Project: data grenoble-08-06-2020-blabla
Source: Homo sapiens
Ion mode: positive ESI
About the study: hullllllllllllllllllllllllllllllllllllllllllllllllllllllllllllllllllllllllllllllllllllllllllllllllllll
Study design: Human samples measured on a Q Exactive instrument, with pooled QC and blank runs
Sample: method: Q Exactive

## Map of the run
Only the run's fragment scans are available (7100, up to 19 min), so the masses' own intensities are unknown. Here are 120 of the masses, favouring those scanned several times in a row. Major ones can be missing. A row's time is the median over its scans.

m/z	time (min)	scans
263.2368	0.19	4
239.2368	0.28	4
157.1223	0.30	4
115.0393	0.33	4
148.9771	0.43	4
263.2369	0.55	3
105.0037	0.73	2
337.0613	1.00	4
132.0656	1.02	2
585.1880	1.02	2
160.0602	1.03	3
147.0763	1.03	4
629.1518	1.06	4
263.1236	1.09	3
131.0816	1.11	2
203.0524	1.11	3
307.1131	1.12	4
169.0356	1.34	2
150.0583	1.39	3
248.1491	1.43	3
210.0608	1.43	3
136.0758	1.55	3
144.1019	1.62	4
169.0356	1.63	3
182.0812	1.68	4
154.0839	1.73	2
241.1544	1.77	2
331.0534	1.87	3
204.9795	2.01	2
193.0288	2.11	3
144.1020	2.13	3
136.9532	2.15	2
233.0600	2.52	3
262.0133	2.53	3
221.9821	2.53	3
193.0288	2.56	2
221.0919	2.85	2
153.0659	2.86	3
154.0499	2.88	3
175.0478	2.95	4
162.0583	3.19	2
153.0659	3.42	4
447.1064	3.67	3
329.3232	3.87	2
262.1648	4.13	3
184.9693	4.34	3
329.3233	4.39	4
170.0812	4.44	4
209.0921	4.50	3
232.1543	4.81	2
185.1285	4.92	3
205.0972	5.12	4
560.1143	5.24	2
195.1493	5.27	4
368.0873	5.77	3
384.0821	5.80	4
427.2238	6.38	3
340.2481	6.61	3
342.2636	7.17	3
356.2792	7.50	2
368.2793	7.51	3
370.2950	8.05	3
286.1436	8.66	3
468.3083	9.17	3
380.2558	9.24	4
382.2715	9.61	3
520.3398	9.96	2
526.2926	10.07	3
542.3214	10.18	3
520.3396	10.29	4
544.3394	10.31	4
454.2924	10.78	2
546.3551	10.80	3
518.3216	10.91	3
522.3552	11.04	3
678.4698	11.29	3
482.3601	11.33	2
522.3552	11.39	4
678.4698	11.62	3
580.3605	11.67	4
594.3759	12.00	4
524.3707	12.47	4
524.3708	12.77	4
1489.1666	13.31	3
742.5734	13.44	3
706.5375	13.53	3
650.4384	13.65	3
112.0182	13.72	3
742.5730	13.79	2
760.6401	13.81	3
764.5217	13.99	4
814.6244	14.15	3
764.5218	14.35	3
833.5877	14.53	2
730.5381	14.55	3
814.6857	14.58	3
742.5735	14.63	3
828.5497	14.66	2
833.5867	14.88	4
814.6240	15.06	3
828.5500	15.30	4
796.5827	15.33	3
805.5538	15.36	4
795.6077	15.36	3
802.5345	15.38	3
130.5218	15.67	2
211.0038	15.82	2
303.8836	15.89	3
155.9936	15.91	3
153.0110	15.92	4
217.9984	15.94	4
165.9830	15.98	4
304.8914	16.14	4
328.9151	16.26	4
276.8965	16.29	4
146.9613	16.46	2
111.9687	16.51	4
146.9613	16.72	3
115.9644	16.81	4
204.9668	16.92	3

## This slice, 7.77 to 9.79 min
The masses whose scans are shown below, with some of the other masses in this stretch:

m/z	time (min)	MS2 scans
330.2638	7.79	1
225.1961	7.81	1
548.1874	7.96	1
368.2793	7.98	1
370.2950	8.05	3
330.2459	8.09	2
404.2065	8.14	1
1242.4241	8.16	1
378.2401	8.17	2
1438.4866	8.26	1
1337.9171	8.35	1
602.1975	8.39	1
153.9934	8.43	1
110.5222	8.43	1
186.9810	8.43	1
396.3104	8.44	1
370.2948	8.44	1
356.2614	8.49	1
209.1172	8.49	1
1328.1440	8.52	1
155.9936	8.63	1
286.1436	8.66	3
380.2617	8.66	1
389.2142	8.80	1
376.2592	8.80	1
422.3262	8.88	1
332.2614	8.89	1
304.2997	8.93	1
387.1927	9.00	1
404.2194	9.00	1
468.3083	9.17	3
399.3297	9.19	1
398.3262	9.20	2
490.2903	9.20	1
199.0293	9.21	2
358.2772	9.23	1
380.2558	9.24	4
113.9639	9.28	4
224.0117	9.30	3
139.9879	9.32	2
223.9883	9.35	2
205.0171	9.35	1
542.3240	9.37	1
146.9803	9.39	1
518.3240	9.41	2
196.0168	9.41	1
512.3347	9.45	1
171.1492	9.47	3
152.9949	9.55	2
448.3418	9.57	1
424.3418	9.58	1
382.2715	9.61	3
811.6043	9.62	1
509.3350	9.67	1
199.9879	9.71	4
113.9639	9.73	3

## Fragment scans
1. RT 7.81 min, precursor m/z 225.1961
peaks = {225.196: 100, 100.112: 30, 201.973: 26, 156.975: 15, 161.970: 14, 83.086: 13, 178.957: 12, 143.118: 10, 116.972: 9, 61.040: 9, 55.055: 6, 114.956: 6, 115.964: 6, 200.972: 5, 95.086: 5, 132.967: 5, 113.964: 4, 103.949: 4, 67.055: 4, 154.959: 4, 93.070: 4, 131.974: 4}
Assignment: Tentatively Dicyclohexylurea, O=C(NC1CCCCC1)NC1CCCCC1 (C13H24N2O, [M+H]+).

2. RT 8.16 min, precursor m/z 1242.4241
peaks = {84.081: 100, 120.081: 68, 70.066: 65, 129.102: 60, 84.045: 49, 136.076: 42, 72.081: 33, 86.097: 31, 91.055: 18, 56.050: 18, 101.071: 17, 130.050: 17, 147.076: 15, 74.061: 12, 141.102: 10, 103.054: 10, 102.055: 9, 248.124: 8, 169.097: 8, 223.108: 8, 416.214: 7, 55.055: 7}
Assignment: Low-mass fragments fit 141.102 C7H13N2O+, 136.076 C8H10NO+, 130.050 C5H8NO3+, 129.102 C6H13N2O+, 120.081 C8H10N+, 103.054 C8H7+, 102.055 C4H8NO2+, 101.071 C4H9N2O+, 91.055 C7H7+, 86.097 C5H12N+, 84.081 C5H10N+, 84.045 C4H6NO+, 74.061 C3H8NO+, 72.081 C4H10N+, 70.066 C4H8N+. Commonly read as 136.076 (tyrosine immonium), 120.081 (phenylalanine immonium), 91.055 (benzyl or tropylium), though other structures fit. No confident formula. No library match.

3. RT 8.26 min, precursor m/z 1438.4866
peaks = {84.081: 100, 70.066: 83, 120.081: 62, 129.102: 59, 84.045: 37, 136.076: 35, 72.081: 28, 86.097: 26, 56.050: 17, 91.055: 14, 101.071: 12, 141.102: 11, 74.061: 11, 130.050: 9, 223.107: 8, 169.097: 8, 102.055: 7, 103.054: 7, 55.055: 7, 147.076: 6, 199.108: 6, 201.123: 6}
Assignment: Low-mass fragments fit 136.076 C8H10NO+, 130.050 C5H8NO3+, 129.102 C6H13N2O+, 120.081 C8H10N+, 103.054 C8H7+, 102.055 C4H8NO2+, 101.071 C4H9N2O+, 91.055 C7H7+, 86.097 C5H12N+, 84.081 C5H10N+, 84.045 C4H6NO+, 74.061 C3H8NO+, 72.081 C4H10N+, 70.066 C4H8N+. Commonly read as 136.076 (tyrosine immonium), 120.081 (phenylalanine immonium), 86.097 (leucine or isoleucine immonium), though other structures fit. No confident formula. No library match.

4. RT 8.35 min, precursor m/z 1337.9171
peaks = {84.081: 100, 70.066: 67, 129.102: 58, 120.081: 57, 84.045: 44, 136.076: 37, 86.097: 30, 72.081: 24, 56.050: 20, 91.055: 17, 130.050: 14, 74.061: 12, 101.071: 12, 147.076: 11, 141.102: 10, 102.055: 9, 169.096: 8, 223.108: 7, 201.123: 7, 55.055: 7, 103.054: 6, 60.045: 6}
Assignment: Low-mass fragments fit 147.076 C5H11N2O3+, 130.050 C5H8NO3+, 129.102 C6H13N2O+, 120.081 C8H10N+, 103.054 C8H7+, 102.055 C4H8NO2+, 101.071 C4H9N2O+, 91.055 C7H7+, 86.097 C5H12N+, 84.081 C5H10N+, 84.045 C4H6NO+, 74.061 C3H8NO+, 72.081 C4H10N+, 70.066 C4H8N+. Commonly read as 120.081 (phenylalanine immonium), 91.055 (benzyl or tropylium), 86.097 (leucine or isoleucine immonium), though other structures fit. No confident formula. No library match.

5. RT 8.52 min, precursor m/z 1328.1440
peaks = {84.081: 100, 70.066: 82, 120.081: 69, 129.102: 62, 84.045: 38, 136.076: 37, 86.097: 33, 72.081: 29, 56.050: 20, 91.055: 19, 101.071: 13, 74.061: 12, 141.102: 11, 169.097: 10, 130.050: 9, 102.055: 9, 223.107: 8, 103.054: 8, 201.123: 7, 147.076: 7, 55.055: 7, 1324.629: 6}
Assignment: Low-mass fragments fit 130.050 C5H8NO3+, 129.102 C6H13N2O+, 120.081 C8H10N+, 103.054 C8H7+, 102.055 C4H8NO2+, 101.071 C4H9N2O+, 91.055 C7H7+, 86.097 C5H12N+, 84.081 C5H10N+, 84.045 C4H6NO+, 74.061 C3H8NO+, 72.081 C4H10N+, 70.066 C4H8N+, 55.055 C4H7+. Commonly read as 120.081 (phenylalanine immonium), 91.055 (benzyl or tropylium), 86.097 (leucine or isoleucine immonium), though other structures fit. No confident formula. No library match.

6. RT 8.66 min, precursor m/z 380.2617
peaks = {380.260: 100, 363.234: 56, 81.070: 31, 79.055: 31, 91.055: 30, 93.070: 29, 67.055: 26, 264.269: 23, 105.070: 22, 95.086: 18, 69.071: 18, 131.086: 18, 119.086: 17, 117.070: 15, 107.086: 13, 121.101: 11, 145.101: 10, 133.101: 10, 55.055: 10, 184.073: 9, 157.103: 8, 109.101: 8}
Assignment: Low-mass fragments fit 131.086 C10H11+, 121.101 C9H13+, 119.086 C9H11+, 117.070 C9H9+, 109.101 C8H13+, 107.086 C8H11+, 105.070 C8H9+, 95.086 C7H11+, 93.070 C7H9+, 91.055 C7H7+, 81.070 C6H9+, 79.055 C6H7+, 67.055 C5H7+. Commonly read as 91.055 (benzyl or tropylium), though other structures fit. No confident formula. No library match.

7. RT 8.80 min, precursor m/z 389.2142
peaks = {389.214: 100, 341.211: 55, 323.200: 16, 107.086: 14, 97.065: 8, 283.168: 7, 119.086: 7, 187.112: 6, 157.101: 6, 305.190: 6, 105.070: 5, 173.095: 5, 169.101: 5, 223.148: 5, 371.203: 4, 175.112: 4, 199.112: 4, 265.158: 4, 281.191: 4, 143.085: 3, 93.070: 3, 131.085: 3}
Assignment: Best ion formula, uncertain: C23H33O3S+.

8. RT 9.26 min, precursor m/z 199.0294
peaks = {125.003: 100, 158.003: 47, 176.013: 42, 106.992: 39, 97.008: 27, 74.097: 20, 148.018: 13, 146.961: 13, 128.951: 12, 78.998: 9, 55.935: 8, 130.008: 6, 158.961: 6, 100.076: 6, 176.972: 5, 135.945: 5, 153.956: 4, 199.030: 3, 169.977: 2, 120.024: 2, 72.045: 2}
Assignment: No confident formula. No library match.

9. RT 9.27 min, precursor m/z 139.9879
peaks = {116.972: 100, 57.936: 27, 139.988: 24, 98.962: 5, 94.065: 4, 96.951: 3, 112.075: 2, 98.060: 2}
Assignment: Reads as inorganic or metal-containing ion. Confidence 0.80.

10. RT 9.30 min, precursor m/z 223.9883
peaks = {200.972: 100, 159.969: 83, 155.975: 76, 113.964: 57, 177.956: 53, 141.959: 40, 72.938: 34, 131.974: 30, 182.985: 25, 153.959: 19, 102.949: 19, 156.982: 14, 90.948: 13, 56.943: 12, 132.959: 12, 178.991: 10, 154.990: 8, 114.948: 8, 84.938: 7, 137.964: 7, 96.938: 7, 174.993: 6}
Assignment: Reads as inorganic or metal-containing ion. Confidence 0.80.

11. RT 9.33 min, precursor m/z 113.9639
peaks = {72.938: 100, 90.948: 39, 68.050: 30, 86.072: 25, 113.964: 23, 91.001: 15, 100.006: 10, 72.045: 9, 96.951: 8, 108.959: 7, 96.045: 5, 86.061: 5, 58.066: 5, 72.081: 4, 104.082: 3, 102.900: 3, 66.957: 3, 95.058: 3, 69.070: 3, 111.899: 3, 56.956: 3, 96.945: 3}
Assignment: Probably not a sample metabolite as such: iron adduct ion, FeC2H4NO+. Confidence 0.97.

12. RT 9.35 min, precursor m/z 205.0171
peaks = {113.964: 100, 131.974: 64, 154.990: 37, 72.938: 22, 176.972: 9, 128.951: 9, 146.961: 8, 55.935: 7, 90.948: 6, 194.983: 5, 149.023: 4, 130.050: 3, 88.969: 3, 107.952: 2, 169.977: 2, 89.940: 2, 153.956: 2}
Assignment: Reads as inorganic or metal-containing ion. Confidence 0.80.

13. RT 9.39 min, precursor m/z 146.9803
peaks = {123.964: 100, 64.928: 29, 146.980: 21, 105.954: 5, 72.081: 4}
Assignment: Probably not a sample metabolite as such: magnesium adduct ion, MgC2H4N2O2Cl+. Confidence 0.69.

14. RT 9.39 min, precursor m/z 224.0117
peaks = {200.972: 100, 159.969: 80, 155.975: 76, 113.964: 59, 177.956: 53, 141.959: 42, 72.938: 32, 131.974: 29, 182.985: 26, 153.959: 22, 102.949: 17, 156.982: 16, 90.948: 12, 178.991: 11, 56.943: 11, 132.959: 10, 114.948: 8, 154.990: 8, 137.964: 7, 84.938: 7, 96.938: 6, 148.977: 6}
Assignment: Reads as inorganic or metal-containing ion. Confidence 0.80.

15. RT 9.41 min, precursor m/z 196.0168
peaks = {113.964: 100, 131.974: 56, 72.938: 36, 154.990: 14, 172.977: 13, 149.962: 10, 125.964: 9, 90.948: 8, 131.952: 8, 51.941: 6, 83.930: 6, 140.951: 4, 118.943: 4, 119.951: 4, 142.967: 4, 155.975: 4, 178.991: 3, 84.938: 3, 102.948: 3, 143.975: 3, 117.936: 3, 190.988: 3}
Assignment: Reads as inorganic or metal-containing ion. Confidence 0.80.

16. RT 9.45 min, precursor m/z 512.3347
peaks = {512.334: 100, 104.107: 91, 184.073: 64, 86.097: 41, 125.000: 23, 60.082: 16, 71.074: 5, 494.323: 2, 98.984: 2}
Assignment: Tentatively the lipid LPC 16:0;O (C24H50NO8P, [M+H]+). Confidence 0.98.
Peaks: 512.334 C24H51NO8P+ (precursor); 184.073 C5H15NO4P+; 125.000 C2H6O4P+; 104.107 C5H14NO+; 86.097 C5H12N+; 60.082 C3H10N+

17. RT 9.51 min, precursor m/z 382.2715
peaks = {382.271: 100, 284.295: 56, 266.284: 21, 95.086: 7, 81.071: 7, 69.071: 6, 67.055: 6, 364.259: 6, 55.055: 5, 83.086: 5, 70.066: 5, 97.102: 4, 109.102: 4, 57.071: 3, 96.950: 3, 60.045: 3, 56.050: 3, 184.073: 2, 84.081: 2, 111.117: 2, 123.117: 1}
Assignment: The ion is C18H41NO5P+.

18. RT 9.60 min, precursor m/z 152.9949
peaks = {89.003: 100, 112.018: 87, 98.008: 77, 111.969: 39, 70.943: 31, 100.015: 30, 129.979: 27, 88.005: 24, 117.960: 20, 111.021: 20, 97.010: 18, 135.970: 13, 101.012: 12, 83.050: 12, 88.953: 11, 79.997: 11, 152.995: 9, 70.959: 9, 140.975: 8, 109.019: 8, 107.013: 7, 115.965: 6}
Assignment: Neutral losses: NH3 to 135.970. No confident formula. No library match.

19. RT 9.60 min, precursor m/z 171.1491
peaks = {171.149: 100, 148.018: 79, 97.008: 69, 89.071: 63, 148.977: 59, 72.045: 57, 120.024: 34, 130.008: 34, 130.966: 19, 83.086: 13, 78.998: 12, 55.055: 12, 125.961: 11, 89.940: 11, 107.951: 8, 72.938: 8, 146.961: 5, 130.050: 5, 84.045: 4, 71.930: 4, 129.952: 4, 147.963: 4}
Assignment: Best ion formula, uncertain: C9H19N2O+. May be an in-source fragment. Much of the strong signal is not assigned to this ion.

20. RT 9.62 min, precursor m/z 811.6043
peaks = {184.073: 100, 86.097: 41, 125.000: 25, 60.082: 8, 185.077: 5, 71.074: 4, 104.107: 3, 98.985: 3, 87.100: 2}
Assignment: Likely the lipid PC 38:4 (C46H84NO8P, [M+H]+). The selected precursor is its M+1 isotope peak. Confidence 0.83.

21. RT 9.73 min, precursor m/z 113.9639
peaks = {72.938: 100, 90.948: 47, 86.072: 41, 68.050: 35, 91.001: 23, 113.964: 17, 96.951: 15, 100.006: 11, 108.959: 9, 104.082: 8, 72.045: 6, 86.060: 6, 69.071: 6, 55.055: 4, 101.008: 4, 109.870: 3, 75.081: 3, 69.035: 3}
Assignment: Probably not a sample metabolite as such: iron adduct ion, FeC2H4NO+. Confidence 0.97.

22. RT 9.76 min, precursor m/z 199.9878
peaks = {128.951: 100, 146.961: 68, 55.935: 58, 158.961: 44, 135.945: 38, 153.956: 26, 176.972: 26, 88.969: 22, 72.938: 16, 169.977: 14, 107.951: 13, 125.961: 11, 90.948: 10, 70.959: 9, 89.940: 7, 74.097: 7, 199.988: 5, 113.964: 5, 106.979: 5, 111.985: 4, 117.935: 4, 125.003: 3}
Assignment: Reads as inorganic or metal-containing ion. Confidence 0.80.

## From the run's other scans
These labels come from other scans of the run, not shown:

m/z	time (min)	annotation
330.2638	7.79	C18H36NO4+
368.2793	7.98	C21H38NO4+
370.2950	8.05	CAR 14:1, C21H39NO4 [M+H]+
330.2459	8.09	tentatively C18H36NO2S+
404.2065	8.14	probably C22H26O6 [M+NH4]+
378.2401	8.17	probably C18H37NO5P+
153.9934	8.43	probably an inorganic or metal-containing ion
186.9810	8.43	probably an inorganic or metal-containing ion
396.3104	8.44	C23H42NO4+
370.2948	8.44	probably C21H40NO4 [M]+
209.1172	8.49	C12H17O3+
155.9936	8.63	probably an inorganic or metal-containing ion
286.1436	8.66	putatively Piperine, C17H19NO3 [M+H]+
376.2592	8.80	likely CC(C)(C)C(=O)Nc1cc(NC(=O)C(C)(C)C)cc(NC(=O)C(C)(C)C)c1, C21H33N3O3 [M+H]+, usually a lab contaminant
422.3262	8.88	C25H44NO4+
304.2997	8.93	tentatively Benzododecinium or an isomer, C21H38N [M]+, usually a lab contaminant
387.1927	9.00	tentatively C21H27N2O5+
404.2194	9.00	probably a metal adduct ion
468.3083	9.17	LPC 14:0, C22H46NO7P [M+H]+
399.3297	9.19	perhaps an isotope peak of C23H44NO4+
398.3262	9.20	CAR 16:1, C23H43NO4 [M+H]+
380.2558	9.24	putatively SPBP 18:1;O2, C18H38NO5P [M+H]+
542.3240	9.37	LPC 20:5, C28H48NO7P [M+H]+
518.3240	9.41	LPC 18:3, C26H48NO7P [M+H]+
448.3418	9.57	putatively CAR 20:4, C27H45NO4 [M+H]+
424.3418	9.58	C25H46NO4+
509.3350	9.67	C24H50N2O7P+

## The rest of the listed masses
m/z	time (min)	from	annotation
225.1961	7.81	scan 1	tentatively Dicyclohexylurea, C13H24N2O [M+H]+, usually a lab contaminant
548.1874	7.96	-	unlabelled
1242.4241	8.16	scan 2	unlabelled
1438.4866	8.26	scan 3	unlabelled
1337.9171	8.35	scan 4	unlabelled
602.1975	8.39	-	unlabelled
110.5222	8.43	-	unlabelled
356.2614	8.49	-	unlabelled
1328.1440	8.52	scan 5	unlabelled
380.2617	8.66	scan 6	unlabelled
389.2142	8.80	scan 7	tentatively C23H33O3S+
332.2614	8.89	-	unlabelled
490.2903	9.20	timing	probably [M+Na]+ of the molecule that gives 468.3083 (LPC 14:0)
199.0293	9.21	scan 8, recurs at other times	unlabelled (perhaps background, or a peak's tail)
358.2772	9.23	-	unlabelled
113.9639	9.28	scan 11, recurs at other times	probably an iron adduct ion (perhaps background, or a peak's tail)
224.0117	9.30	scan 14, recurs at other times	probably an inorganic or metal-containing ion (perhaps background, or a peak's tail)
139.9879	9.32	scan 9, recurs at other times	probably an inorganic or metal-containing ion (perhaps background, or a peak's tail)
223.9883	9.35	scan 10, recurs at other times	probably an inorganic or metal-containing ion (perhaps background, or a peak's tail)
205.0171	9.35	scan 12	probably an inorganic or metal-containing ion
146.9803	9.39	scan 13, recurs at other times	probably a magnesium adduct ion (perhaps background, or a peak's tail)
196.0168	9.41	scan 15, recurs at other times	probably an inorganic or metal-containing ion (perhaps background, or a peak's tail)
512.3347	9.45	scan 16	tentatively LPC 16:0;O, C24H50NO8P [M+H]+
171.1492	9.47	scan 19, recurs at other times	tentatively C9H19N2O+ (the spectrum may be mixed) (perhaps background, or a peak's tail)
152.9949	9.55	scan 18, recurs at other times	unlabelled (perhaps background, or a peak's tail)
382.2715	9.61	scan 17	probably C18H41NO5P+
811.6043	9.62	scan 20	perhaps an isotope peak of C46H85NO8P+
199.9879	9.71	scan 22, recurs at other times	probably an inorganic or metal-containing ion (perhaps background, or a peak's tail)
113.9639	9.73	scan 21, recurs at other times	probably an iron adduct ion (perhaps background, or a peak's tail)

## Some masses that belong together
- At 9.17 min, 2 masses probably come from one molecule, LPC 14:0 (C22H46NO7P): 468.3083 [M+H]+ and 490.2903 [M+Na]+.